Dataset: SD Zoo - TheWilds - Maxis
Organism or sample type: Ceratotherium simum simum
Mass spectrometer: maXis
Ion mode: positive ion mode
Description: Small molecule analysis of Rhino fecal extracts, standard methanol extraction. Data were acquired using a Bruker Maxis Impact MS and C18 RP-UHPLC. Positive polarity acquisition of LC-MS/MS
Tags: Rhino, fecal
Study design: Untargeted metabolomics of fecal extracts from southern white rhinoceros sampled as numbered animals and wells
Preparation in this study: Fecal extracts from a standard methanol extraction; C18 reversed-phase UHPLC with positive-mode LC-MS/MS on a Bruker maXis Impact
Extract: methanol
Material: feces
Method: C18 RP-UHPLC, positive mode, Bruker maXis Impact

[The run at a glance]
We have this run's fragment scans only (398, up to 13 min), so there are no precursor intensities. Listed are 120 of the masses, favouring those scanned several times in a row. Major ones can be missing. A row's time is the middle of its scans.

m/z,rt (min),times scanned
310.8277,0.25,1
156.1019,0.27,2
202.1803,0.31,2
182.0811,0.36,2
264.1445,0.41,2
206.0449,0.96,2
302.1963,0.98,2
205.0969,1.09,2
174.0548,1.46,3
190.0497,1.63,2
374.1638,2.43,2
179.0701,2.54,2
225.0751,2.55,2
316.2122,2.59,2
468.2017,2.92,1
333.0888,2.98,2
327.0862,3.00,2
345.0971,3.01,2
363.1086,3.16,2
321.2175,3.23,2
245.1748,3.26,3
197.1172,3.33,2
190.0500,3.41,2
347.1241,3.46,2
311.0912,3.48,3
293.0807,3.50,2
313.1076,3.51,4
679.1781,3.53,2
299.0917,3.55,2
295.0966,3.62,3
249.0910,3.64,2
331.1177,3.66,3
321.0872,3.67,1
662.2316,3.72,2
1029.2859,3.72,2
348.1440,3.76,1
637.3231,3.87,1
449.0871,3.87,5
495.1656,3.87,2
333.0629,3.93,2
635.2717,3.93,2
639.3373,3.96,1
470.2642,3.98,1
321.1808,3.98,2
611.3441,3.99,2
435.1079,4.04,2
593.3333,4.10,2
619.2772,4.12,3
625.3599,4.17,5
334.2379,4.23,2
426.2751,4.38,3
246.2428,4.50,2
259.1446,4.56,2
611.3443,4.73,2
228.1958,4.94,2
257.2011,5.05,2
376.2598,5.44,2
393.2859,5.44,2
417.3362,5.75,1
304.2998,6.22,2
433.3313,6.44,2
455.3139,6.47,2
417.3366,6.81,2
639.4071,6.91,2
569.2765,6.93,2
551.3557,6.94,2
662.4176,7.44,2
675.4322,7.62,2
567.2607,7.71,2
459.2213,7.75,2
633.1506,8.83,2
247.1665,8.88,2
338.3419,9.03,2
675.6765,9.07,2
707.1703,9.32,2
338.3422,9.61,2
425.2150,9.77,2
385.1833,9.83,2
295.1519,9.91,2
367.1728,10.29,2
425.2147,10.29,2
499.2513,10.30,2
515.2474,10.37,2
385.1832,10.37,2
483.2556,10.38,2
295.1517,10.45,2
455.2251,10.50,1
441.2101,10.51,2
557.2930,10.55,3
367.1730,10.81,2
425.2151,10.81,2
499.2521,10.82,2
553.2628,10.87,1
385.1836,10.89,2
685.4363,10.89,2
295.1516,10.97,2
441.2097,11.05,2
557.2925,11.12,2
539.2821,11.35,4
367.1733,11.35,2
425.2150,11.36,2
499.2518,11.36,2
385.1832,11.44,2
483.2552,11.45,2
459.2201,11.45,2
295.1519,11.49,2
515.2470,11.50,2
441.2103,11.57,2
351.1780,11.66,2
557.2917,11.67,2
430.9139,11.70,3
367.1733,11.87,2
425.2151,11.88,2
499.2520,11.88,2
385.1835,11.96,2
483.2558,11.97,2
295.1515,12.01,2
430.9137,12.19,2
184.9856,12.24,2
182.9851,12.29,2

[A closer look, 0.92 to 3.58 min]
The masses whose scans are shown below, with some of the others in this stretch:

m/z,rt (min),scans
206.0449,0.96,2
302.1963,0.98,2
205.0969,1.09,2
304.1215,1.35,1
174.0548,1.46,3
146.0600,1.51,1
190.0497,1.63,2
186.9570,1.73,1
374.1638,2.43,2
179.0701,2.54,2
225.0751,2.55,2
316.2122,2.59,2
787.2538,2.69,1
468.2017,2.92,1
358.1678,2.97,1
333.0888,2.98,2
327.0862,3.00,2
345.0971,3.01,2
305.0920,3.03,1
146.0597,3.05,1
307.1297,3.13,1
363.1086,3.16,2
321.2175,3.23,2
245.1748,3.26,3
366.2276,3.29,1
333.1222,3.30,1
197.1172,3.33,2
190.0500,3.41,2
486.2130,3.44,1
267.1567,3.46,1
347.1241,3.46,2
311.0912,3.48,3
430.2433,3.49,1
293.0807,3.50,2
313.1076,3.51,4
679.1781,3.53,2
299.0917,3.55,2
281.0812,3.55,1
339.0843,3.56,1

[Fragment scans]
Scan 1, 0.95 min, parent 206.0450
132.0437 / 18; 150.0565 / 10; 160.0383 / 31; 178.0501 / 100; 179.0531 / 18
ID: [M+H]+ of C10H7NO4, probably xanthurenic acid, O=C(O)c1cc(O)c2cccc(O)c2n1. (p = 0.70). Likely class: Quinolines and derivatives. This scan alone may not settle the call.
Possible structures for C10H7NO4 [M+H]+ (probability):
- 0.70 xanthurenic acid, O=C(O)c1cc(O)c2cccc(O)c2n1
- 0.30 something else
Peak assignments:
- 132.0437 C8H6NO+ (loss of C2H2O3)
- 178.0501 C9H8NO3+ (loss of CO)

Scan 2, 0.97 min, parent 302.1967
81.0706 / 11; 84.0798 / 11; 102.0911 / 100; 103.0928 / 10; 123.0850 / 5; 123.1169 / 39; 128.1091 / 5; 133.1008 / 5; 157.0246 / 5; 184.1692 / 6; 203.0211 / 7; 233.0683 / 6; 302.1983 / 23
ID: [M+H]+ of C15H27NO5; best candidate, uncertain: CC1(C)CC(OC(=O)CCC(=O)O)CC(C)(C)N1CCO. (p = 0.65).
Possible structures for C15H27NO5 [M+H]+ (probability):
- 0.65 CC1(C)CC(OC(=O)CCC(=O)O)CC(C)(C)N1CCO
- 0.05 CC1(C)CC(O)CC(C)(C)N1CCOC(=O)CCC(=O)O
- 0.04 CCON1C(C)(C)CC(OC(=O)CCC(=O)O)CC1(C)C
- 0.03 CC(O)N1C(C)(C)CC(OC(=O)CCC(=O)O)CC1(C)C
- 0.23 something else
Peak assignments:
- 81.0706 C6H9+
- 102.0911 C5H12NO+
- 123.1169 C9H15+ (loss of C6H13NO5)
- 133.1008 C10H13+
- 184.1692 C11H22NO+ (loss of C4H6O4)
- 302.1983 C15H28NO5+ (precursor)

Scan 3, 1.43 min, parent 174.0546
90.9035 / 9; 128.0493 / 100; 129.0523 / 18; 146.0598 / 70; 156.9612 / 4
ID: [M+H]+ of C10H7NO2; best candidate, uncertain: 2-quinolinecarboxylic acid, O=C(O)c1ccc2ccccc2n1. (p = 0.64).
Possible structures for C10H7NO2 [M+H]+ (probability):
- 0.64 2-quinolinecarboxylic acid, O=C(O)c1ccc2ccccc2n1
- 0.36 something else
Peak assignments:
- 128.0493 C9H6N+ (loss of CH2O2)
- 146.0598 C9H8NO+ (loss of CO)

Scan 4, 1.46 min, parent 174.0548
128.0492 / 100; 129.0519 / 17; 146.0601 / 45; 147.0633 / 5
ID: [M+H]+ of C10H7NO2; best candidate, uncertain: 2-quinolinecarboxylic acid, O=C(O)c1ccc2ccccc2n1. (p = 0.64).
Possible structures for C10H7NO2 [M+H]+ (probability):
- 0.64 2-quinolinecarboxylic acid, O=C(O)c1ccc2ccccc2n1
- 0.36 something else
Peak assignments:
- 128.0492 C9H6N+ (loss of CH2O2)
- 146.0601 C9H8NO+ (loss of CO)

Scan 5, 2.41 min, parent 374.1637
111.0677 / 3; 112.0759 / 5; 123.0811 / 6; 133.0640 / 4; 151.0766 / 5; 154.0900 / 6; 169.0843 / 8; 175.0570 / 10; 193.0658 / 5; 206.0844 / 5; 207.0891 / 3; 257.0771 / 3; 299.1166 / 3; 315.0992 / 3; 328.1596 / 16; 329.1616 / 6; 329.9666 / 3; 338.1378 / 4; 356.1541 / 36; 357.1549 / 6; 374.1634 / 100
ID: Likely formula C17H27NO6S ([M+H]+, ion C17H28NO6S+). (p = 0.71).
Peak assignments:
- 112.0759 C6H10NO+
- 123.0811 C8H11O+
- 133.0640 C9H9O+
- 175.0570 C11H11S+
- 193.0658 C14H9O+
- 206.0844 C8H16NO3S+ (loss of C9H12O3)
- 328.1596 C16H26NO4S+ (loss of CH2O2)
- 356.1541 C17H26NO5S+ (loss of H2O)
- 374.1634 C17H28NO6S+ (precursor)

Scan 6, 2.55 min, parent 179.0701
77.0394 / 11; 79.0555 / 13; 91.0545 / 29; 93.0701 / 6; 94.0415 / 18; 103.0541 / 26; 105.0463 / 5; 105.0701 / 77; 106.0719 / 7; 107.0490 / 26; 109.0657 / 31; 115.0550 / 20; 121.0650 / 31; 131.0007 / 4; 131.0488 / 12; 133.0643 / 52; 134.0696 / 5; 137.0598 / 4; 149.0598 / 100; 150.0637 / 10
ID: Composition C10H11O3+; not identified further. (p = 1.00).
Peak assignments:
- 77.0394 C6H5+ (loss of C4H6O3)
- 91.0545 C7H7+ (loss of C3H4O3)
- 93.0701 C7H9+ (loss of C3H2O3)
- 94.0415 C6H6O+•
- 103.0541 C8H7+ (loss of C2H4O3)
- 105.0701 C8H9+ (loss of C2H2O3)
- 107.0490 C7H7O+ (loss of C3H4O2)
- 109.0657 C7H9O+ (loss of C3H2O2)
- 115.0550 C9H7+ (loss of CH2O2 + H2O)
- 121.0650 C8H9O+ (loss of C2H2O2)
- 131.0488 C9H7O+ (loss of CH4O2)
- 133.0643 C9H9O+ (loss of CH2O2)
- 137.0598 C8H9O2+ (loss of C2H2O)
- 149.0598 C9H9O2+ (loss of CH2O)

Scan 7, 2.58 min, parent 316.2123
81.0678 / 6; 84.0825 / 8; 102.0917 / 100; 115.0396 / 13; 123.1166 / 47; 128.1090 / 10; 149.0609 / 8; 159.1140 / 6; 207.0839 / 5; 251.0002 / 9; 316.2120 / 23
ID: Likely formula C16H29NO5 ([M+H]+, ion C16H30NO5+). (p = 0.89). Likely class: Fatty Acyls.
Possible structures for C16H29NO5 [M+H]+ (probability):
- 0.11 COC(=O)CCC(=O)OCCN1C(C)(C)CC(O)CC1(C)C
- 0.03 CC1(C)CC(OC(=O)CCCC(=O)O)CC(C)(C)N1CCO (in silico)
- 0.03 COC(=O)CCC(=O)OC1CC(C)(C)N(CCO)C(C)(C)C1 (in silico)
- 0.83 something else
Peak assignments:
- 102.0917 C5H12NO+
- 115.0396 C5H7O3+
- 123.1166 C9H15+ (loss of C7H15NO5)
- 316.2120 C16H30NO5+ (precursor)

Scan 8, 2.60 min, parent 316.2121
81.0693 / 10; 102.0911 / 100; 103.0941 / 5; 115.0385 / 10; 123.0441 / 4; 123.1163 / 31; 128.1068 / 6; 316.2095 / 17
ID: Likely formula C16H29NO5 ([M+H]+, ion C16H30NO5+). (p = 0.90). Likely class: Fatty Acyls.
Possible structures for C16H29NO5 [M+H]+ (probability):
- 0.11 COC(=O)CCC(=O)OCCN1C(C)(C)CC(O)CC1(C)C
- 0.03 CC1(C)CC(OC(=O)CCCC(=O)O)CC(C)(C)N1CCO (in silico)
- 0.03 COC(=O)CCC(=O)OC1CC(C)(C)N(CCO)C(C)(C)C1 (in silico)
- 0.83 something else
Peak assignments:
- 81.0693 C6H9+
- 102.0911 C5H12NO+
- 115.0385 C5H7O3+
- 123.1163 C9H15+ (loss of C7H15NO5)
- 128.1068 C7H14NO+ (loss of C9H16O4)
- 316.2095 C16H30NO5+ (precursor)

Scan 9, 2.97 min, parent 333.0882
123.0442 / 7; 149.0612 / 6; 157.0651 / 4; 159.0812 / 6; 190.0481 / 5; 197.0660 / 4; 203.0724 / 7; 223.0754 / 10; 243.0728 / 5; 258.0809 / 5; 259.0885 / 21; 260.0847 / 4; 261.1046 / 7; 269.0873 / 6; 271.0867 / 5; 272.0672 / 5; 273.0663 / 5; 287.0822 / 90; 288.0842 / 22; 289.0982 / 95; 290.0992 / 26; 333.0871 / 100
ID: Ion formula probably C19H13N2O4+. (p = 0.73).
Possible structures for C19H12N2O4 [M+H]+ (probability):
- 0.46 O=C(O)C1=C2C(O)=Nc3cccc(c32)C2(C1)C(O)=Nc1ccccc12
- 0.06 O=C(O)c1c2[nH]c3ccc(O)cc3c2cc2[nH]c3ccc(O)cc3c12
- 0.48 something else
Peak assignments:
- 157.0651 C11H9O+ (loss of C8H4N2O3)
- 223.0754 C15H11O2+ (loss of C4H2N2O2)
- 271.0867 C18H11N2O+ (loss of CH2O3)
- 273.0663 C17H9N2O2+ (loss of C2H4O2)
- 287.0822 C18H11N2O2+ (loss of CH2O2)
- 289.0982 C18H13N2O2+ (loss of CO2)
- 333.0871 C19H13N2O4+ (precursor)

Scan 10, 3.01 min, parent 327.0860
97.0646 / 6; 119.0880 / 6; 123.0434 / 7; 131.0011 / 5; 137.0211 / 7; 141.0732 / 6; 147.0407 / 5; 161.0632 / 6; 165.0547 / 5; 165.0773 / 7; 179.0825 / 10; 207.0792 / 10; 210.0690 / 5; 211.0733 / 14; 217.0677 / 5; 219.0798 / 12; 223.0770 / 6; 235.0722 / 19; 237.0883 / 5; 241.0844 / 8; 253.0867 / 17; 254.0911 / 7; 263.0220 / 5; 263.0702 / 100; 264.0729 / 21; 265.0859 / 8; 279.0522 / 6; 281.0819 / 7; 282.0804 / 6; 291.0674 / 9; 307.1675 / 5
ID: Likely formula C18H14O6 ([M+H]+, ion C18H15O6+). This scan alone may not settle the call. (p = 0.77).
Possible structures for C18H14O6 [M+H]+ (probability):
- 0.19 Fluostatin B, CC1C(=O)c2cc(O)c3c(c2C(O)C1O)C(=O)c1cccc(O)c1-3
- 0.03 Cc1cc(C2CC(O)C(=O)O2)c2c(=O)c3c(O)cccc3oc2c1
- 0.78 something else
Peak assignments:
- 97.0646 C6H9O+
- 165.0547 C9H9O3+ (loss of C9H6O3)
- 219.0798 C16H11O+ (loss of C2H4O5)
- 253.0867 C16H13O3+ (loss of C2H2O3)
- 263.0702 C17H11O3+ (loss of CH2O2 + H2O)
- 265.0859 C17H13O3+ (loss of CH2O3)
- 281.0819 C17H13O4+ (loss of CH2O2)

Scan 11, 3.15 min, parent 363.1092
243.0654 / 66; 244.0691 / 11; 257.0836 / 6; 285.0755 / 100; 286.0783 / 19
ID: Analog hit: 4-(6,8-Dihydroxy-3-methyl-1-oxo-1H-isochromen-7-yl)-2-methoxybut-3-enoic acid | COC(C=Cc1c(O)cc2cc(C)oc(=O)c2c1O)C(=O)O | [M+H]+ | delta +56.0262 | +C3H4O. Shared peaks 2, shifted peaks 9. Formula C18H18O8, [M+H]+. The formula is firmer than the structure.
Peak assignments:
- 243.0654 C14H11O4+ (loss of C4H8O4)
- 285.0755 C16H13O5+ (loss of C2H6O3)

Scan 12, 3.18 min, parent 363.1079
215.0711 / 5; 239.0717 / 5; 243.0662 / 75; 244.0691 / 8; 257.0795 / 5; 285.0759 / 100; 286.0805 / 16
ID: Likely formula C18H18O8 ([M+H]+, ion C18H19O8+). (p = 0.85).
Peak assignments:
- 215.0711 C13H11O3+ (loss of C5H8O5)
- 243.0662 C14H11O4+ (loss of C4H8O4)
- 285.0759 C16H13O5+ (loss of C2H6O3)

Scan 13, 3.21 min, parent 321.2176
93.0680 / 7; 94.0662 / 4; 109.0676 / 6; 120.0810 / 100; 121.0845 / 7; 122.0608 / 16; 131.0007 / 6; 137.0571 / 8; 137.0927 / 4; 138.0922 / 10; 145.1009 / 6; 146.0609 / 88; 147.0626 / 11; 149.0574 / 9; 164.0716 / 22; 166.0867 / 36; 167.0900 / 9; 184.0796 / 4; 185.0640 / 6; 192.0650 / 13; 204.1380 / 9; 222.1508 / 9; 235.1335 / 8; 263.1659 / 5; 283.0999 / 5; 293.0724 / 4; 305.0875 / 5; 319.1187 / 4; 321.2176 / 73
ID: Ion formula probably C18H29N2O3+. (p = 0.57).
Possible structures for C18H28N2O3 [M+H]+ (probability):
- 0.06 2-(octylcarbamoylamino)-3-phenylpropanoic acid, CCCCCCCCNC(=O)NC(Cc1ccccc1)C(=O)O
- 0.04 NCCCCCCCCC(=O)NC(Cc1ccccc1)C(=O)O (in silico)
- 0.90 something else
Peak assignments:
- 94.0662 C6H8N+
- 120.0810 C8H10N+
- 122.0608 C7H8NO+ (loss of C11H21NO2)
- 137.0927 C4H13N2O3+ (loss of C14H16)
- 138.0922 C8H12NO+ (loss of C10H17NO2)
- 145.1009 C11H13+ (loss of C7H16N2O3)
- 146.0609 C9H8NO+ (loss of C9H21NO2)
- 164.0716 C9H10NO2+ (loss of C9H19NO)
- 166.0867 C9H12NO2+ (loss of C9H17NO)
- 192.0650 C10H10NO3+ (loss of C8H19N)
- 204.1380 C13H18NO+ (loss of C5H11NO2)
- 235.1335 C14H19O3+ (loss of C4H10N2)
- 321.2176 C18H29N2O3+ (precursor)

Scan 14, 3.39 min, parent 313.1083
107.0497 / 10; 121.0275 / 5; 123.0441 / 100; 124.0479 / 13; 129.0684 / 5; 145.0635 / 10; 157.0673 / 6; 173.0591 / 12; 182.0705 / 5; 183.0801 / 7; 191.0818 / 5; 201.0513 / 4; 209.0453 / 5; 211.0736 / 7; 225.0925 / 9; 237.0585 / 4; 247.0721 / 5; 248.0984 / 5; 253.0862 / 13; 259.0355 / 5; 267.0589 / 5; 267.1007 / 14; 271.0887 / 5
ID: Ion formula probably C18H17O5+. (p = 0.55).
Peak assignments:
- 107.0497 C7H7O+
- 173.0591 C11H9O2+ (loss of C7H8O3)
- 183.0801 C13H11O+ (loss of C5H6O4)
- 209.0453 C10H9O5+ (loss of C8H8)
- 253.0862 C16H13O3+ (loss of C2H4O2)
- 267.1007 C17H15O3+ (loss of CH2O2)

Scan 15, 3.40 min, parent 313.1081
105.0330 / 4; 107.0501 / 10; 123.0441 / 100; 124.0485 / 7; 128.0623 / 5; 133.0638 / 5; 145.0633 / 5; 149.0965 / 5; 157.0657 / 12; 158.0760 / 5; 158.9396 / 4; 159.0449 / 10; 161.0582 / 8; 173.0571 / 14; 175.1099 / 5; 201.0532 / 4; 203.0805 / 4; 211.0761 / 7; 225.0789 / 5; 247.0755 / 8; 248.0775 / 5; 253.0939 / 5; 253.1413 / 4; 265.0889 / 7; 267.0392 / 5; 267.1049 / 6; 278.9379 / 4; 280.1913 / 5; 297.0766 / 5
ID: Ion formula probably C18H17O5+. (p = 0.55).
Peak assignments:
- 105.0330 C7H5O+
- 107.0501 C7H7O+
- 149.0965 C10H13O+ (loss of C8H4O4)
- 157.0657 C11H9O+ (loss of C7H8O4)
- 159.0449 C10H7O2+ (loss of C8H10O3)
- 211.0761 C14H11O2+ (loss of C4H6O3)
- 247.0755 C17H11O2+
- 297.0766 C17H13O5+ (loss of CH4)

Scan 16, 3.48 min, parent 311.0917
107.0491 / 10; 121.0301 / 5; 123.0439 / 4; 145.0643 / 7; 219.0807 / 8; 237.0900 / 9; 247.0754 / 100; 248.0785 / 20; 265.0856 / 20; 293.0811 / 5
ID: Likely formula C18H14O5 ([M+H]+, ion C18H15O5+). (p = 0.88).
Peak assignments:
- 107.0491 C7H7O+
- 145.0643 C10H9O+ (loss of C8H6O4)
- 219.0807 C16H11O+ (loss of C2H4O4)
- 247.0754 C17H11O2+ (loss of CH2O2 + H2O)
- 265.0856 C17H13O3+ (loss of CH2O2)
- 293.0811 C18H13O4+ (loss of H2O)

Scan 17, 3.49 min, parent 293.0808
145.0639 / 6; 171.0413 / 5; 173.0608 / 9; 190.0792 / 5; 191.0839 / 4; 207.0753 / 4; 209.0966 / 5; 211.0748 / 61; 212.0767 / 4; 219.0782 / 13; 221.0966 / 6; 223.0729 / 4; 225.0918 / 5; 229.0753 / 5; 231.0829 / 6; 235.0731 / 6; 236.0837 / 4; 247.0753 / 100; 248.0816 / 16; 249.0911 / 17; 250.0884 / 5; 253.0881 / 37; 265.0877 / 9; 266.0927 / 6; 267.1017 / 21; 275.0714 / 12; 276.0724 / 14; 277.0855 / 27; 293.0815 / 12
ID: Elutes with scan 16, and together they fit one molecule, C18H14O5, as [M+H]+ there and [M+H-H2O]+ here. So this ion is probably C18H13O4+.
Possible structures for C18H12O4 [M+H]+ (probability):
- 0.09 Polyporic acid, O=C1C(O)=C(c2ccccc2)C(=O)C(O)=C1c1ccccc1
- 0.06 Tanshinol A, Cc1coc2c1C(=O)C(=O)c1c-2ccc2c(CO)cccc12
- 0.05 O=C1C(O)=CC2=COC(=O)C3C=CC(c4ccccc4)=C1C23
- 0.03 2,3-bis(4-hydroxyphenyl)cyclohexa-2,5-diene-1,4-dione, O=C1C=CC(=O)C(c2ccc(O)cc2)=C1c1ccc(O)cc1
- 0.77 something else
Peak assignments:
- 173.0608 C11H9O2+ (loss of C7H4O2)
- 209.0966 C15H13O+ (loss of C3O3)
- 211.0748 C14H11O2+ (loss of C4H2O2)
- 221.0966 C16H13O+ (loss of C2O3)
- 247.0753 C17H11O2+ (loss of CH2O2)
- 249.0911 C17H13O2+ (loss of CO2)
- 275.0714 C18H11O3+ (loss of H2O)
- 293.0815 C18H13O4+ (precursor)

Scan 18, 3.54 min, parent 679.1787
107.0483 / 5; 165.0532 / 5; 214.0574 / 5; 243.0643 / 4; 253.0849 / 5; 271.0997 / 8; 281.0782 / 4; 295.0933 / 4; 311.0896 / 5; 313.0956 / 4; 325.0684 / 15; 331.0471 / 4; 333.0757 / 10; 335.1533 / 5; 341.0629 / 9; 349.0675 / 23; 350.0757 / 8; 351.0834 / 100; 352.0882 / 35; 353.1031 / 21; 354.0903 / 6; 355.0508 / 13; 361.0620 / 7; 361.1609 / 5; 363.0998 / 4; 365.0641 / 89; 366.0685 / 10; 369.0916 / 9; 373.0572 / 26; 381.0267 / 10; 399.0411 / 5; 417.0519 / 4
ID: Ion formula probably C36H32NaO12+. (p = 0.72).
Peak assignments:
- 107.0483 C7H7O+
- 165.0532 C7H10NaO3+
- 243.0643 C14H11O4+
- 253.0849 C14H14NaO3+
- 281.0782 C15H14NaO4+
- 295.0933 C16H16NaO4+
- 311.0896 C16H16NaO5+
- 325.0684 C16H14NaO6+
- 333.0757 C20H13O5+
- 341.0629 C16H14NaO7+
- 349.0675 C18H14NaO6+
- 351.0834 C18H16NaO6+
- 353.1031 C20H17O6+
- 363.0998 C23H16NaO3+
- 365.0641 C18H14NaO7+
- 373.0572 C18H13O9+

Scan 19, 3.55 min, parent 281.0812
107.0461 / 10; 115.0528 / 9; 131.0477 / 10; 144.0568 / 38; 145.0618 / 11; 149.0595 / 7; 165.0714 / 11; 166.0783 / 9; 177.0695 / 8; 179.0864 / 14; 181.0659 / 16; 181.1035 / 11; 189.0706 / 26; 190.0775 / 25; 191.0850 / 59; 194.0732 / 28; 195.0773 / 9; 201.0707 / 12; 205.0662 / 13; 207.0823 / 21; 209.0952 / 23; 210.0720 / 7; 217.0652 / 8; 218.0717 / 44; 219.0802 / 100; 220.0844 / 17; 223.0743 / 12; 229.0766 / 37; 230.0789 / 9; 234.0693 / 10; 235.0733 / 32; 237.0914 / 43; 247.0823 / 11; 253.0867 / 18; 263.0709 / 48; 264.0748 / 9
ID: Likely formula C17H12O4 ([M+H]+, ion C17H13O4+). (p = 0.99). Likely class: Naphthalenes.
Peak assignments:
- 144.0568 C10H8O+•
- 149.0595 C9H9O2+ (loss of C8H4O2)
- 177.0695 C14H9+ (loss of C3H4O4)
- 179.0864 C14H11+ (loss of C3H2O4)
- 181.0659 C13H9O+ (loss of C4H4O3)
- 189.0706 C15H9+ (loss of C2H4O4)
- 190.0775 C15H10+•
- 191.0850 C15H11+ (loss of C2H2O4)
- 194.0732 C14H10O+•
- 201.0707 C16H9+ (loss of CH4O4)
- 217.0652 C16H9O+ (loss of CH2O2 + H2O)
- 219.0802 C16H11O+ (loss of CH2O3)
- 237.0914 C16H13O2+ (loss of CO2)
- 253.0867 C16H13O3+ (loss of CO)
- 263.0709 C17H11O3+ (loss of H2O)

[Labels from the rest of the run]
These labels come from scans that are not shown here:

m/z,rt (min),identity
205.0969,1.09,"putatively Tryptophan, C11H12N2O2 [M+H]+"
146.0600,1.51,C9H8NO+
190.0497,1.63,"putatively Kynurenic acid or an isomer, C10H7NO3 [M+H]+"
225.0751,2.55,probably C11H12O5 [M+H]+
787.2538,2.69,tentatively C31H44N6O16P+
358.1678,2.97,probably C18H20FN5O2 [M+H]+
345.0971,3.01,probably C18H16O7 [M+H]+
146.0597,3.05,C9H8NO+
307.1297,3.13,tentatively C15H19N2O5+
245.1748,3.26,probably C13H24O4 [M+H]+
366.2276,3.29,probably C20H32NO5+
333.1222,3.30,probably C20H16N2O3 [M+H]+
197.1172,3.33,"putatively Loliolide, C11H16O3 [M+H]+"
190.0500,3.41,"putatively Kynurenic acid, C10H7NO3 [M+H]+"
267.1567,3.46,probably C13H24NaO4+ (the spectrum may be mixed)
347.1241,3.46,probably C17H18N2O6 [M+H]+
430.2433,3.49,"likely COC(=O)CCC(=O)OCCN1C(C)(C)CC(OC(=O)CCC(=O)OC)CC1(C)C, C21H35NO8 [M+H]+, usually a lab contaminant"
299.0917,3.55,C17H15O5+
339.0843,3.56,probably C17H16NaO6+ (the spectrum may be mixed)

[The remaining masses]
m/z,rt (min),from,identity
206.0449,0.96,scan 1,"likely xanthurenic acid, C10H7NO4 [M+H]+"
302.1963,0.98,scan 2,"tentatively CC1(C)CC(OC(=O)CCC(=O)O)CC(C)(C)N1CCO, C15H27NO5 [M+H]+, usually a lab contaminant"
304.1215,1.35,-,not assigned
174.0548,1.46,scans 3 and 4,"tentatively 2-quinolinecarboxylic acid, C10H7NO2 [M+H]+"
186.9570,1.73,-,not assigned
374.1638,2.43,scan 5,probably C17H27NO6S [M+H]+
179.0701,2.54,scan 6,C10H11O3+
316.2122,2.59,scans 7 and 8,probably C16H29NO5 [M+H]+
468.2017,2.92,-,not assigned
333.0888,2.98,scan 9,tentatively C19H13N2O4+
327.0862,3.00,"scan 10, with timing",probably [M+H-H2O]+ of the molecule that gives 345.0971 (C18H16O7)
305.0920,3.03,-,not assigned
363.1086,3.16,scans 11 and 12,probably C18H18O8 [M+H]+
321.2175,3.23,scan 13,tentatively C18H29N2O3+
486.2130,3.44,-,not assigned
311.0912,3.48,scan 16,probably C18H14O5 [M+H]+
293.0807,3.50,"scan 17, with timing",probably [M+H-H2O]+ of the molecule that gives 311.0912 (C18H14O5)
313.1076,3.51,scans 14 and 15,tentatively C18H17O5+
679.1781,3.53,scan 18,tentatively C36H32NaO12+
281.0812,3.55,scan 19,probably C17H12O4 [M+H]+

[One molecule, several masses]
- At 3.01 min, 2 masses probably come from one molecule, C18H16O7: 345.0971 [M+H]+ and 327.0862 [M+H-H2O]+.
- At 3.48 min, 2 masses probably come from one molecule, C18H14O5: 311.0912 [M+H]+ and 293.0807 [M+H-H2O]+.